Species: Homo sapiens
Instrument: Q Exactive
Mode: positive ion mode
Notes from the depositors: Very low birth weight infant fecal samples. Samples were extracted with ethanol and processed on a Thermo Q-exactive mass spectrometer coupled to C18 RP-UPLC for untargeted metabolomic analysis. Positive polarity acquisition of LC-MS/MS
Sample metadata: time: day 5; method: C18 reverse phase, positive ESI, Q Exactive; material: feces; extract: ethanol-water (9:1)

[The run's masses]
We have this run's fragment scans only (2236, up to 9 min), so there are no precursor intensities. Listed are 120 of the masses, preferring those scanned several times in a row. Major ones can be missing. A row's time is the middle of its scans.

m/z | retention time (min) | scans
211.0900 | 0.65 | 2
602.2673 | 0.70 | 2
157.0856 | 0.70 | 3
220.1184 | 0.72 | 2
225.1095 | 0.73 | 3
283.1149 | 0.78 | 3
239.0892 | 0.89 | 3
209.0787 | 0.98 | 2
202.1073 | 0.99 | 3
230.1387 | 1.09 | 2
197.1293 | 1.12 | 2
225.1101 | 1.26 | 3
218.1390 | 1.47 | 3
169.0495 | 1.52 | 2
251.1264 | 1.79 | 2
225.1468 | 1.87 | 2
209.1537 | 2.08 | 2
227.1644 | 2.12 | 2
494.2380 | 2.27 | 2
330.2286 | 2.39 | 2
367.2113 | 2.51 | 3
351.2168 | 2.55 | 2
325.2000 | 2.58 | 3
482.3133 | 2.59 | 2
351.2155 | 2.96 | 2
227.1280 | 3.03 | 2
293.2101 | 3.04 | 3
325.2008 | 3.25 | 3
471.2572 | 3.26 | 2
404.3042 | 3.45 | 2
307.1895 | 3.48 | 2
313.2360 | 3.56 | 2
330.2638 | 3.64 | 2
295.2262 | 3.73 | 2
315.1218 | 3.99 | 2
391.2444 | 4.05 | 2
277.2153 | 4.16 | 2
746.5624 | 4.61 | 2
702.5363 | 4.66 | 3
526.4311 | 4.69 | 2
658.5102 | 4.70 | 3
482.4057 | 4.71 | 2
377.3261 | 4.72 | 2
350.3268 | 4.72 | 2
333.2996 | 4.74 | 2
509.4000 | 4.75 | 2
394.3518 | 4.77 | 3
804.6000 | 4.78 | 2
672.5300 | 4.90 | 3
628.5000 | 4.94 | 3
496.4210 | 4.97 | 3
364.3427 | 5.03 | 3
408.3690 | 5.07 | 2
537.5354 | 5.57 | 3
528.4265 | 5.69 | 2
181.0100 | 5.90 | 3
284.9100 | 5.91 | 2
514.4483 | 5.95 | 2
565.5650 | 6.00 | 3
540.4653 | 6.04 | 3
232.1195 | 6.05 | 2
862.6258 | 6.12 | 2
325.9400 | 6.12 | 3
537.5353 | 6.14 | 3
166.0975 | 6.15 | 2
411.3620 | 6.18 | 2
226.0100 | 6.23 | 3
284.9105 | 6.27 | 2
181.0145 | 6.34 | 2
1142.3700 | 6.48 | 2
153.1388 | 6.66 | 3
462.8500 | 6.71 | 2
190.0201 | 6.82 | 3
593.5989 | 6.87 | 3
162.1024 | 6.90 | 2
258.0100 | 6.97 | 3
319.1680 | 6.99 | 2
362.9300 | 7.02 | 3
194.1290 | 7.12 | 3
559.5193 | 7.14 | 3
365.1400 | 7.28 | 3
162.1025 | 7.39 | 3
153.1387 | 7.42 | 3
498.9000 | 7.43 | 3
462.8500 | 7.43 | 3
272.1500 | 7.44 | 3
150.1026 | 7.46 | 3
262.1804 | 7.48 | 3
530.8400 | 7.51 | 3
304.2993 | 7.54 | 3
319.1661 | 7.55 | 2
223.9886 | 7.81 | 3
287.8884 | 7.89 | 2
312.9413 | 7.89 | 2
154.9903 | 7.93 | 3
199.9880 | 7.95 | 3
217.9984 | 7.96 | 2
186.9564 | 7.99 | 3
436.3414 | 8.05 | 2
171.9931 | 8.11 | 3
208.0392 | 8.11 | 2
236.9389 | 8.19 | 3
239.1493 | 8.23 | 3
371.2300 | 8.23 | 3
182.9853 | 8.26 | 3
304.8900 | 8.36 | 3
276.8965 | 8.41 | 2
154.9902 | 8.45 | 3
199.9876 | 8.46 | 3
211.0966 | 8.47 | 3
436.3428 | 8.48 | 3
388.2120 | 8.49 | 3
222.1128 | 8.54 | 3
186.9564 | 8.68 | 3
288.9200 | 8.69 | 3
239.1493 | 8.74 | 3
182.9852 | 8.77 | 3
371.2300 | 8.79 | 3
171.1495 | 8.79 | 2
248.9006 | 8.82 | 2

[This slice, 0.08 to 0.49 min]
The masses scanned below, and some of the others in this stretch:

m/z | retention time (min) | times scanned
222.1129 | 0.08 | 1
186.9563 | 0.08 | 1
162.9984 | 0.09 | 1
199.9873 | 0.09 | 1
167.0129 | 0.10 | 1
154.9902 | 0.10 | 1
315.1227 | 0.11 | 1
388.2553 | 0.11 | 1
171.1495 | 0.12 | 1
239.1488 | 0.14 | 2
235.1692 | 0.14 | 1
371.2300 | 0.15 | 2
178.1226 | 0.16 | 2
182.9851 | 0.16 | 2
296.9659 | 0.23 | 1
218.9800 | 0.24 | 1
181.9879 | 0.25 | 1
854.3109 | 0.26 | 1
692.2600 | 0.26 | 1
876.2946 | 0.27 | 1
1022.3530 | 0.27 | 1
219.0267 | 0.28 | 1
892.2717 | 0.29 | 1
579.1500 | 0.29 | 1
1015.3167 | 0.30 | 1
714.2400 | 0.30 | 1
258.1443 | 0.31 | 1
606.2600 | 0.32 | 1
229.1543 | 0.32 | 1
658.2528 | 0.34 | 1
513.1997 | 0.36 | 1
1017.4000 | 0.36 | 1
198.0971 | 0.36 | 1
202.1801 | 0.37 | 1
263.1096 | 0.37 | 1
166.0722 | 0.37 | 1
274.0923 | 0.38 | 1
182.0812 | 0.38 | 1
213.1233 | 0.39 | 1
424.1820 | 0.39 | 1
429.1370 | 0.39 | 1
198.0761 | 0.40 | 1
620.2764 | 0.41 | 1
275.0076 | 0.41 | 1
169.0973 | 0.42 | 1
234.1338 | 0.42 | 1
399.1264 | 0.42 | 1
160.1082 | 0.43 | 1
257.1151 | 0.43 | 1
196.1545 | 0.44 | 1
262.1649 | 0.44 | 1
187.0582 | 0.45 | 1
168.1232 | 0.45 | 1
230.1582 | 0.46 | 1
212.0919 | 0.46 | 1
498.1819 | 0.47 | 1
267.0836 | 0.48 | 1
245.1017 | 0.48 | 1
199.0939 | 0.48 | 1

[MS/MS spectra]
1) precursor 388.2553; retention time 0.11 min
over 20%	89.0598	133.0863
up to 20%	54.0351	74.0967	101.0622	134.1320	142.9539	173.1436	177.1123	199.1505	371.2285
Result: [M+NH4]+ of C16H34O9, probably Octaethylene glycol, OCCOCCOCCOCCOCCOCCOCCOCCO. (p = 0.88). Class: Organooxygen compounds.
Assigned peaks:
- 371.2285 = C16H35O9+ loss of NH3
- 177.1123 = C8H17O4+ (*CCOCCOCCOCCO)
- 133.0863 = C6H13O3+ (*CCOCCOCCO)
- 89.0598 = C4H9O2+ (*CCOCCO)
Ranked candidates for C16H34O9 [M+NH4]+:
- 0.88 Octaethylene glycol, OCCOCCOCCOCCOCCOCCOCCOCCO
- 0.12 something else

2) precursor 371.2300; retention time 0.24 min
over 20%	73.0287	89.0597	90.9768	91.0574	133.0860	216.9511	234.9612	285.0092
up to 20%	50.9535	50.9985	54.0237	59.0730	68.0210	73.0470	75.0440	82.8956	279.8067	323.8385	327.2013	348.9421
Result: Elutes with scan 1, and together they fit one molecule, C16H34O9, as [M+NH4]+ there and [M+H]+ here. Tentatively Octaethylene glycol, OCCOCCOCCOCCOCCOCCOCCOCCO (C16H34O9, [M+H]+). A better scan would help confirm this. (p = 0.60).
Assigned peaks:
- 327.2013 = C14H31O8+ loss of C2H4O
- 133.0860 = C6H13O3+
- 89.0597 = C4H9O2+
- 75.0440 = C3H7O2+
- 73.0287 = C3H5O2+
Ranked candidates for C16H34O9 [M+H]+:
- 0.60 Octaethylene glycol, OCCOCCOCCOCCOCCOCCOCCOCCO
- 0.40 something else

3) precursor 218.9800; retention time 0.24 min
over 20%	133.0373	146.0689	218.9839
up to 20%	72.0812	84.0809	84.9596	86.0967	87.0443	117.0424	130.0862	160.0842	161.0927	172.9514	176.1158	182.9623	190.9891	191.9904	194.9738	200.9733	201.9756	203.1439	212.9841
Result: Reads as inorganic or metal-containing ion. A better scan would help confirm this. (p = 0.78)

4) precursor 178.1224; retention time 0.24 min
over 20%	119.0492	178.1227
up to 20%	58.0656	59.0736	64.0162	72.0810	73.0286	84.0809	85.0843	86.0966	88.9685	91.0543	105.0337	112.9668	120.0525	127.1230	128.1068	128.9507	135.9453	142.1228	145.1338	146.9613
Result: Tentatively trimethyl(phenacyl)azanium, C[N+](C)(C)CC(=O)c1ccccc1 (C11H16NO, [M]+). (p = 0.60).
Assigned peaks:
- 178.1227 = C11H16NO+ (precursor)
- 128.1068 = C7H14NO+ loss of C4H2
- 119.0492 = C8H7O+ loss of C3H9N
- 105.0337 = C7H5O+ loss of C4H11N
- 91.0543 = C7H7+ loss of C4H9NO
- 86.0966 = C5H12N+ loss of C6H4O
- 84.0809 = C5H10N+ loss of C6H6O
- 72.0810 = C4H10N+ loss of C7H6O
- 58.0656 = C3H8N+ loss of C8H8O
Ranked candidates for C11H16NO [M]+:
- 0.60 trimethyl(phenacyl)azanium, C[N+](C)(C)CC(=O)c1ccccc1
- 0.40 something else

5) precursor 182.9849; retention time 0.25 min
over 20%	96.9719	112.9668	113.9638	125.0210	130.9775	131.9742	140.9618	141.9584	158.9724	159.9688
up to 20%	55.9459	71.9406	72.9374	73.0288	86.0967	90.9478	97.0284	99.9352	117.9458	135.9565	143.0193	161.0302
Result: Probably not a sample metabolite as such: iron adduct ion, FeC5H7N2O2+. (p = 0.89)

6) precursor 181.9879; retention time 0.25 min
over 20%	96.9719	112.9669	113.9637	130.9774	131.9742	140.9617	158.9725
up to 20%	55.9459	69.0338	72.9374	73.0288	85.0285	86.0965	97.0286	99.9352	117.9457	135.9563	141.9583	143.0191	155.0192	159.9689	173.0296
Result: Reads as inorganic or metal-containing ion. A better scan would help confirm this. (p = 0.76)

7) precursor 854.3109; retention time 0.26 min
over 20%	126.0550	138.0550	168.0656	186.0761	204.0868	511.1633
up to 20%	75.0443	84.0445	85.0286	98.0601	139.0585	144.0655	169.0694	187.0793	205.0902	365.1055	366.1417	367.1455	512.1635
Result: Likely formula C32H55NO25 ([M+H]+, ion C32H56NO25+). (p = 0.99). Class: Organooxygen compounds.
Assigned peaks:
- 512.1635 = C19H30NO15+
- 511.1633 = C20H31O15+
- 366.1417 = C14H24NO10+
- 365.1055 = C24H15NO3+•
- 204.0868 = C8H14NO5+
- 186.0761 = C8H12NO4+
- 168.0656 = C8H10NO3+
- 144.0655 = C6H10NO3+
- 138.0550 = C7H8NO2+
- 126.0550 = C6H8NO2+
- 75.0443 = C3H7O2+
Ranked candidates for C32H55NO25 [M+H]+:
- 0.05 CC(=O)NC1C(OC2C(O)C(CO)OC(OC3C(CO)OC(O)C(O)C3O)C2O)OC(CO)C(OC2OC(C)C(O)C(O)C2O)C1OC1OC(CO)C(O)C(O)C1O
- 0.05 Glycan LNFP III, CC(=O)NC1C(OC2C(O)C(CO)OC(OC3C(CO)OC(O)C(O)C3O)C2O)OC(CO)C(OC2OC(CO)C(O)C(O)C2O)C1OC1OC(C)C(O)C(O)C1O
- 0.04 CC(=O)NC1C(OC2C(CO)OC(OC3C(CO)OC(O)C(O)C3O)C(O)C2O)OC(CO)C(OC2OC(CO)C(O)C(O)C2O)C1OC1OC(C)C(O)C(O)C1O
- 0.04 Lacto-N-fucopentaose-2, CC(=O)NC1C(OC2C(O)C(CO)OC(OC(C(O)CO)C(O)C(O)C=O)C2O)OC(CO)C(OC2OC(C)C(O)C(O)C2O)C1OC1OC(CO)C(O)C(O)C1O
- 0.82 something else

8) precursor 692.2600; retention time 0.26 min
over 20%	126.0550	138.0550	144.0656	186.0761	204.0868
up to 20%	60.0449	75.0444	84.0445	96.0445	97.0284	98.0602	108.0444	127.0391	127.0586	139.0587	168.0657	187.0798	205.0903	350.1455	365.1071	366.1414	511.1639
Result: Tentatively alpha-Galp-(1->4)-[alpha-Fucp-(1->2)]-Galp-(1->4)-GlcpNAc, CC(=O)NC1C(O)OC(CO)C(OC2OC(CO)C(OC3OC(CO)C(O)C(O)C3O)C(O)C2OC2OC(C)C(O)C(O)C2O)C1O or a related isomer (C26H45NO20, [M+H]+). (p = 0.52). Class: Organooxygen compounds.
Assigned peaks:
- 204.0868 = C8H14NO5+
- 186.0761 = C8H12NO4+
- 168.0657 = C8H10NO3+
- 144.0656 = C6H10NO3+
- 138.0550 = C7H8NO2+
- 126.0550 = C6H8NO2+
- 98.0602 = C5H8NO+
- 96.0445 = C5H6NO+
- 84.0445 = C4H6NO+
- 60.0449 = C2H6NO+

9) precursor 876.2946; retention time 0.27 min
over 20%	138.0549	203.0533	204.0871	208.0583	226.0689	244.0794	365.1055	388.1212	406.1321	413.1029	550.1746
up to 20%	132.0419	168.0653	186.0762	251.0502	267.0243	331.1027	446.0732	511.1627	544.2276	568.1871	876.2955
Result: Elutes with scan 7, and the two masses fit one molecule, C32H55NO25, as [M+H]+ there and [M+Na]+ here. The ion is then C32H55NNaO25+.
Assigned peaks:
- 876.2955 = C32H55NNaO25+ (precursor)
- 544.2276 = C21H38NO15+
- 388.1212 = C14H23NNaO10+
- 365.1055 = C12H22NaO11+
- 331.1027 = C14H19O9+
- 244.0794 = C8H15NNaO6+
- 226.0689 = C8H13NNaO5+
- 208.0583 = C8H11NNaO4+
- 204.0871 = C8H14NO5+
- 203.0533 = C6H12NaO6+
- 186.0762 = C8H12NO4+
- 168.0653 = C8H10NO3+
- 138.0549 = C7H8NO2+
- 132.0419 = C6H7NNaO+
Ranked candidates for C32H55NO25 [M+Na]+:
- 0.20 Lacto-N-fucopentaose V, CC(=O)NC1C(OC2C(O)C(CO)OC(OC(C(O)CO)C(OC3OC(C)C(O)C(O)C3O)C(O)C=O)C2O)OC(CO)C(O)C1OC1OC(CO)C(O)C(O)C1O
- 0.17 CC(=O)NC1C(OC2C(O)C(CO)OC(OC3C(CO)OC(O)C(O)C3OC3OC(C)C(O)C(O)C3O)C2O)OC(CO)C(O)C1OC1OC(CO)C(O)C(O)C1O
- 0.11 CC(=O)NC1C(OC2C(O)C(CO)OC(OC3C(CO)OC(O)C(O)C3O)C2O)OC(CO)C(OC2OC(C)C(O)C(O)C2O)C1OC1OC(CO)C(O)C(O)C1O
- 0.06 CC(=O)NC1C(OC2C(O)C(CO)OC(OC3C(CO)OC(OC4OC(C)C(O)C(O)C4O)C(O)C3O)C2O)OC(CO)C(O)C1OC1OC(CO)C(O)C(O)C1O
- 0.46 something else

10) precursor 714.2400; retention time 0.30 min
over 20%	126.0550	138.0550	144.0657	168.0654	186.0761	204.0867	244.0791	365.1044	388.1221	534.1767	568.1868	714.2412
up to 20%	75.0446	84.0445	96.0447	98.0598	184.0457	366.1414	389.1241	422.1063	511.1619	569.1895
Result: Appears at about the same time as scan 8, and the two masses fit one molecule, C26H45NO20, as [M+H]+ there and [M+Na]+ here. Going by this scan only: [M+Na]+ of C26H45NO20; probably Glycan A-Type II Tetrasaccharide, CC(=O)NC1C(OC2C(O)C(CO)OC(OC3C(CO)OC(O)C(O)C3O)C2OC2OC(C)C(O)C(O)C2O)OC(CO)C(O)C1O or a near isomer. (p = 0.76). Class: Organooxygen compounds.
Assigned peaks:
- 714.2412 = C26H45NNaO20+ (precursor)
- 511.1619 = C18H32NaO15+
- 366.1414 = C14H24NO10+
- 244.0791 = C8H15NNaO6+
- 204.0867 = C8H14NO5+
- 186.0761 = C8H12NO4+
- 184.0457 = C4H10NO7+
- 168.0654 = C8H10NO3+
- 144.0657 = C6H10NO3+
- 138.0550 = C7H8NO2+
- 126.0550 = C6H8NO2+
- 96.0447 = C5H6NO+
- 84.0445 = C4H6NO+
- 75.0446 = C3H7O2+

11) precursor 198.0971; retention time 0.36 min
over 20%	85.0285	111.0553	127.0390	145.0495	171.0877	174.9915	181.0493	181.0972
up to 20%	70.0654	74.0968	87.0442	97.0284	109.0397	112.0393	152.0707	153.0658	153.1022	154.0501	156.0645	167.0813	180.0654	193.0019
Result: Ion formula probably C6H16NO6+. A better scan would help confirm this.

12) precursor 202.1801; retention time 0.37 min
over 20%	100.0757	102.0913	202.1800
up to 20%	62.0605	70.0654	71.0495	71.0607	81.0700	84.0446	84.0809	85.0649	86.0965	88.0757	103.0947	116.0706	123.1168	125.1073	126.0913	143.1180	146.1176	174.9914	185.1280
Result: Tentatively 4-Hydroxy-1-(2-hydroxyethyl)-2,2,6,6-tetramethylpiperidine, CC1(C)CC(O)CC(C)(C)N1CCO or a related isomer (C11H23NO2, [M+H]+). (p = 0.55).
Assigned peaks:
- 202.1800 = C11H24NO2+ (precursor)
- 146.1176 = C7H16NO2+ loss of C4H8
- 116.0706 = C5H10NO2+ loss of C6H14
- 102.0913 = C5H12NO+ loss of C6H12O
- 100.0757 = C5H10NO+ loss of C6H14O
- 85.0649 = C5H9O+ loss of C6H15NO
- 81.0700 = C6H9+
- 70.0654 = C4H8N+ loss of C7H16O2
- 62.0605 = C2H8NO+ loss of C9H16O
Ranked candidates for C11H23NO2 [M+H]+:
- 0.27 4-Hydroxy-1-(2-hydroxyethyl)-2,2,6,6-tetramethylpiperidine, CC1(C)CC(O)CC(C)(C)N1CCO
- 0.73 something else

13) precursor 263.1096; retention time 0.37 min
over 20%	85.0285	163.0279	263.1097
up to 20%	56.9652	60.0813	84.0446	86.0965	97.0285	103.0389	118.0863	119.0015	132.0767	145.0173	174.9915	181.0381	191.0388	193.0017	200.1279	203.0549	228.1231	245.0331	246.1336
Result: Small ions: 118.0863 C5H12NO2+, 86.0965 C5H12N+, 85.0285 C4H5O2+, 60.0813 C3H10N+. No formula scored well. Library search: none.

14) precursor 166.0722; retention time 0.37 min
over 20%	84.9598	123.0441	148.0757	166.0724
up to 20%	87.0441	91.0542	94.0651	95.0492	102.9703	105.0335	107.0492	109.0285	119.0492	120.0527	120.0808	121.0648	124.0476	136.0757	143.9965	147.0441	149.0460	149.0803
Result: Ion formula probably C6H8N5O+. Another ion of the same compound would help confirm this.

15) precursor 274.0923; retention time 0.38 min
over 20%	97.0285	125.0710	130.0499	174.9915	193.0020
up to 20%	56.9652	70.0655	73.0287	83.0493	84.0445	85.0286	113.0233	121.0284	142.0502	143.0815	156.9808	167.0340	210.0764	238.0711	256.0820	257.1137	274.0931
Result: The ion is C11H16NO7+. A better scan would help confirm this.

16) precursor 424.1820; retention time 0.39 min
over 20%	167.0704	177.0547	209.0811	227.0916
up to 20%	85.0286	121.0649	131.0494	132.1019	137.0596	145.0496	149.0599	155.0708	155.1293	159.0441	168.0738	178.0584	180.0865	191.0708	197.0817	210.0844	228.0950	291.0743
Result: Likely formula C17H26O11 ([M+NH4]+, ion C17H30NO11+). (p = 0.98).
Assigned peaks:
- 227.0916 = C11H15O5+ loss of C6H15NO6
- 209.0811 = C11H13O4+
- 197.0817 = C10H13O4+
- 177.0547 = C10H9O3+
- 167.0704 = C9H11O3+
- 155.0708 = C8H11O3+
- 149.0599 = C9H9O2+
- 121.0649 = C8H9O+
- 85.0286 = C4H5O2+
Ranked candidates for C17H26O11 [M+NH4]+:
- 0.15 COc1cc(C(O)C(O)CO)cc(OC)c1OC1OC(CO)C(O)C(O)C1O
- 0.13 COc1cc(C(O)C(CO)OC2OC(CO)C(O)C(O)C2O)cc(OC)c1O
- 0.12 COc1cc(C(OC2OC(CO)C(O)C(O)C2O)C(O)CO)cc(OC)c1O
- 0.03 COc1cc(C(O)C(O)COC2OC(CO)C(O)C(O)C2O)cc(OC)c1O
- 0.57 something else

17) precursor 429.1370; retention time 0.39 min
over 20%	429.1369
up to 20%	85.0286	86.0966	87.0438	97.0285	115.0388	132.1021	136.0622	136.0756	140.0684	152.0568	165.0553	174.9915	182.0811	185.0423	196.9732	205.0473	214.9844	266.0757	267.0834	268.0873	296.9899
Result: Elutes with scan 16, and together they fit one molecule, C17H26O11, as [M+NH4]+ there and [M+Na]+ here. Going by this scan only: Losses from the precursor: C6H10O5 to 267.0834. Small ions: 115.0388 C5H7O3+, 86.0966 C5H12N+. No formula scored well. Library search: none.

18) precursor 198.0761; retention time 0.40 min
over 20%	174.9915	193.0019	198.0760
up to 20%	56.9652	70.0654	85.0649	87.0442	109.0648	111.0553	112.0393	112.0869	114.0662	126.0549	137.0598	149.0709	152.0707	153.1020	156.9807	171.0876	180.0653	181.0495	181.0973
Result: Probably not a sample metabolite as such: calcium adduct ion, CaC3H16N3O4+. (p = 0.56)

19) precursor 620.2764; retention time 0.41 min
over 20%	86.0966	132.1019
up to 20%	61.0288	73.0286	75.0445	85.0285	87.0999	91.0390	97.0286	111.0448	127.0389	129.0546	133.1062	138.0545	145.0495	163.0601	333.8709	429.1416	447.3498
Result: Small ions: 91.0390 C3H7O3+, 86.0966 C5H12N+, 85.0285 C4H5O2+, 75.0445 C3H7O2+. Ranked ion formulas (unconfirmed): C24H46NO17+ 0.46. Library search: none.

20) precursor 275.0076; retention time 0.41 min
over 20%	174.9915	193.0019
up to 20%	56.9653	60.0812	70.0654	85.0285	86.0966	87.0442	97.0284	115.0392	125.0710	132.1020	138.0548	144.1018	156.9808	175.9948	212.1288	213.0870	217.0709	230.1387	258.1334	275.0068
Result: Reads as metal adduct ion. (p = 0.89)

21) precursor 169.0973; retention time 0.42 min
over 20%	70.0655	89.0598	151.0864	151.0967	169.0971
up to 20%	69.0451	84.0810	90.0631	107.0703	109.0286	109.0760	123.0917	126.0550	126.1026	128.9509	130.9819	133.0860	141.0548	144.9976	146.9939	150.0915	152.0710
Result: Likely formula C8H12N2O2 ([M+H]+, ion C8H13N2O2+). (p = 0.70).
Assigned peaks:
- 169.0971 = C8H13N2O2+ (precursor)
- 151.0864 = C8H11N2O+ loss of H2O
- 123.0917 = C7H11N2+ loss of CH2O2
- 109.0760 = C6H9N2+ loss of C2H4O2
- 109.0286 = C6H5O2+ loss of C2H8N2
- 84.0810 = C5H10N+ loss of C3H3NO2
- 70.0655 = C4H8N+ loss of C4H5NO2
- 69.0451 = C3H5N2+ loss of C5H8O2

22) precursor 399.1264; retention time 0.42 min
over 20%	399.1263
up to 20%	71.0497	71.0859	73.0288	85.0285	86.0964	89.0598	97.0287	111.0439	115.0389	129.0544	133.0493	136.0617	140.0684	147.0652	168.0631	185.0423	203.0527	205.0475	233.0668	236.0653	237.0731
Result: Losses from the precursor: C6H10O5 to 237.0731. Small ions: 115.0389 C5H7O3+, 89.0598 C4H9O2+, 86.0964 C5H12N+, 85.0285 C4H5O2+, 73.0288 C3H5O2+, 71.0859 C5H11+, 71.0497 C4H7O+. No formula scored well. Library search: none.

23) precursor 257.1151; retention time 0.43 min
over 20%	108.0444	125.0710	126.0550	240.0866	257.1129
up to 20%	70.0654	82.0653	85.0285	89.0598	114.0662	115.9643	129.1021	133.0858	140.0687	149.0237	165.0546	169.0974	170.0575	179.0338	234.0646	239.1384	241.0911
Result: Ion formula probably C11H17N2O5+. A better scan would help confirm this. (p = 0.76).
Assigned peaks:
- 257.1129 = C11H17N2O5+ (precursor)
- 240.0866 = C11H14NO5+ loss of NH3
- 179.0338 = C9H7O4+
- 170.0575 = C8H10O4+•
- 169.0974 = C8H13N2O2+ loss of C3H4O3
- 165.0546 = C9H9O3+ loss of C2H8N2O2
- 149.0237 = C8H5O3+
- 133.0858 = C6H13O3+ loss of C5H4N2O2
- 129.1021 = C6H13N2O+ loss of C5H4O4
- 126.0550 = C6H8NO2+ loss of C5H9NO3
- 125.0710 = C6H9N2O+ loss of C5H8O4
- 108.0444 = C6H6NO+ loss of C5H11NO4
- 89.0598 = C4H9O2+ loss of C7H8N2O3
- 85.0285 = C4H5O2+ loss of C7H12N2O3
- 82.0653 = C5H8N+ loss of C6H9NO5
- 70.0654 = C4H8N+ loss of C7H9NO5
Ranked candidates for C11H16N2O5 [M+H]+:
- 0.40 1-(beta-Ribofuranosyl)-1,4-dihydronicotinamide, NC(=O)C1=CN(C2OC(CO)C(O)C2O)C=CC1
- 0.03 NC(=O)C1=CN(C2(O)COC(CO)C2O)C=CC1
- 0.57 something else

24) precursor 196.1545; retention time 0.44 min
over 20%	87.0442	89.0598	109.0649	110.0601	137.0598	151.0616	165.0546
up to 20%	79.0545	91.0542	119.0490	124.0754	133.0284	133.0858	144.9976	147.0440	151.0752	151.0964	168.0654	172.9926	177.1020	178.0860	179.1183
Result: Ion formula probably C8H22NO4+. Some main peaks are unassigned, so the spectrum may be mixed.

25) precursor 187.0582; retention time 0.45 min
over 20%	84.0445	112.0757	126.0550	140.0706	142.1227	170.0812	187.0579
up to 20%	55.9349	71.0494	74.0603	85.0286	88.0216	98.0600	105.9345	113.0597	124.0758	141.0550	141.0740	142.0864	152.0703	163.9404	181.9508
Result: Ion formula probably C6H12NaO5+. The call may need more than this one scan. Some main peaks are unassigned, so the spectrum may be mixed.

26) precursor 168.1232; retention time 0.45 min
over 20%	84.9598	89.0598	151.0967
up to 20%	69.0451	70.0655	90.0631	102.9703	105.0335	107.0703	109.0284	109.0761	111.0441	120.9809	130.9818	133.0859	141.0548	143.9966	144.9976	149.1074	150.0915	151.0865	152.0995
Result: [M+NH4]+ of C6H14O4, probably Triethylene glycol, OCCOCCOCCO. (p = 0.78). Class: Organooxygen compounds.
Assigned peaks:
- 151.0967 = C6H15O4+ loss of NH3
- 133.0859 = C6H13O3+ loss of H2O + NH3
- 107.0703 = C4H11O3+ (*OCCOCCO)
- 89.0598 = C4H9O2+ (*CCOCCO)
Ranked candidates for C6H14O4 [M+NH4]+:
- 0.78 Triethylene glycol, OCCOCCOCCO
- 0.22 something else

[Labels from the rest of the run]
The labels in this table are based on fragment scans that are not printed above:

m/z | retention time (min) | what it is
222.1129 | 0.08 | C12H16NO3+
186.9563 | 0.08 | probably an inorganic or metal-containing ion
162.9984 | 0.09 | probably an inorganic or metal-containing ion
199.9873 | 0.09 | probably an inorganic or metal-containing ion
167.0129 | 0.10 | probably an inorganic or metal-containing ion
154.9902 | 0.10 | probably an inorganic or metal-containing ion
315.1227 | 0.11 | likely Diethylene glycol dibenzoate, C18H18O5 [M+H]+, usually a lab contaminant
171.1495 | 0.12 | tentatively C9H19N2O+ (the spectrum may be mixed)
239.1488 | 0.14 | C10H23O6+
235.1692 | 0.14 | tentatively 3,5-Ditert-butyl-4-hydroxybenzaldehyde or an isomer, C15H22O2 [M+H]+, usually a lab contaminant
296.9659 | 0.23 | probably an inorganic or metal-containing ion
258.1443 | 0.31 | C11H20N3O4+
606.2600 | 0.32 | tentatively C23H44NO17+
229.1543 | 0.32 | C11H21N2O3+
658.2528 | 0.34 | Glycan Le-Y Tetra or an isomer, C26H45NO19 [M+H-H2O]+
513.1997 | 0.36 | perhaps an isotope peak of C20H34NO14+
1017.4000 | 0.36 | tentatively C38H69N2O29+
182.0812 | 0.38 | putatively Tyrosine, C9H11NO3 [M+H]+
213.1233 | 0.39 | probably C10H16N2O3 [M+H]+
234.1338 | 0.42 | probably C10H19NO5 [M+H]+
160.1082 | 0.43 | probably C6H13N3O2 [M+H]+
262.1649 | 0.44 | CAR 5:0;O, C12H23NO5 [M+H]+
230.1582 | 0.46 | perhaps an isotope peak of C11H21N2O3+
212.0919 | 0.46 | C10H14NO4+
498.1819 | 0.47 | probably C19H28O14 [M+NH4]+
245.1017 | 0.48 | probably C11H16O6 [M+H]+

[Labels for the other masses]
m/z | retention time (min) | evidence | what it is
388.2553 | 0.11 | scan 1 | likely Octaethylene glycol, C16H34O9 [M+NH4]+, usually a lab contaminant
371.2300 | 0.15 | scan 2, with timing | probably [M+H]+ of the molecule that gives 388.2553 (likely Octaethylene glycol), usually a lab contaminant
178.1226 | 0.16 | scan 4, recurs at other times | tentatively trimethyl(phenacyl)azanium, C11H16NO [M]+ (perhaps background, or a peak's tail)
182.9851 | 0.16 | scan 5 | probably an iron adduct ion
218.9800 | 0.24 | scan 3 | probably an inorganic or metal-containing ion
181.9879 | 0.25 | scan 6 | probably an inorganic or metal-containing ion
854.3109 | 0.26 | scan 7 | probably C32H55NO25 [M+H]+
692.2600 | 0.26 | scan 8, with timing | tentatively alpha-Galp-(1->4)-[alpha-Fucp-(1->2)]-Galp-(1->4)-GlcpNAc or an isomer, C26H45NO20 [M+H]+, though it may just be [M+H]+ of the molecule that gives 714.2400 (likely Glycan A-Type II Tetrasaccharide or an isomer)
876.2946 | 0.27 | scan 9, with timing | probably [M+Na]+ of the molecule that gives 854.3109 (C32H55NO25)
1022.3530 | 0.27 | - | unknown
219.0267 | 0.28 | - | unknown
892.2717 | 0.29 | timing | probably [M+K]+ of the molecule that gives 854.3109 (C32H55NO25)
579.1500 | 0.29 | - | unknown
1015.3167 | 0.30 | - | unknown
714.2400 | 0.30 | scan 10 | likely Glycan A-Type II Tetrasaccharide or an isomer, C26H45NO20 [M+Na]+
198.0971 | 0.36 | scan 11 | tentatively C6H16NO6+
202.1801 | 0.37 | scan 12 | tentatively 4-Hydroxy-1-(2-hydroxyethyl)-2,2,6,6-tetramethylpiperidine or an isomer, C11H23NO2 [M+H]+, usually a lab contaminant
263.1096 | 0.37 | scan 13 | unknown
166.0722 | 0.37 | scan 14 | tentatively C6H8N5O+
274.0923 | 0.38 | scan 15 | probably C11H16NO7+
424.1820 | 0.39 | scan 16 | probably C17H26O11 [M+NH4]+
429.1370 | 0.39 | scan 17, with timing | probably [M+Na]+ of the molecule that gives 424.1820 (C17H26O11)
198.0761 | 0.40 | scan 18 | probably a calcium adduct ion
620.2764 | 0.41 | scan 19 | unknown
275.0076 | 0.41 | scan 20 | probably a metal adduct ion
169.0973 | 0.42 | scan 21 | probably C8H12N2O2 [M+H]+
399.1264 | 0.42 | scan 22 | unknown
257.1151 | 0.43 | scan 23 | tentatively C11H17N2O5+
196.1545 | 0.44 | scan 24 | tentatively C8H22NO4+ (the spectrum may be mixed)
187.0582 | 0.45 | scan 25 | tentatively C6H12NaO5+ (the spectrum may be mixed)
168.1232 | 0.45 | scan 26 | likely Triethylene glycol, C6H14O4 [M+NH4]+, usually a lab contaminant
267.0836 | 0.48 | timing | probably [M+Na]+ of the molecule that gives 245.1017 (C11H16O6)
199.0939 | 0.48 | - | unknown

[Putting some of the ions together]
- At 0.11 min, 2 masses probably come from one molecule, likely Octaethylene glycol (C16H34O9), usually a lab contaminant: 388.2553 [M+NH4]+ and 371.2300 [M+H]+.
- At 0.26 min, 3 masses probably come from one molecule, C32H55NO25: 854.3109 [M+H]+, 876.2946 [M+Na]+ and 892.2717 [M+K]+.
- At 0.39 min, 2 masses probably come from one molecule, C17H26O11: 424.1820 [M+NH4]+ and 429.1370 [M+Na]+.
- At 0.48 min, 2 masses probably come from one molecule, C11H16O6: 245.1017 [M+H]+ and 267.0836 [M+Na]+.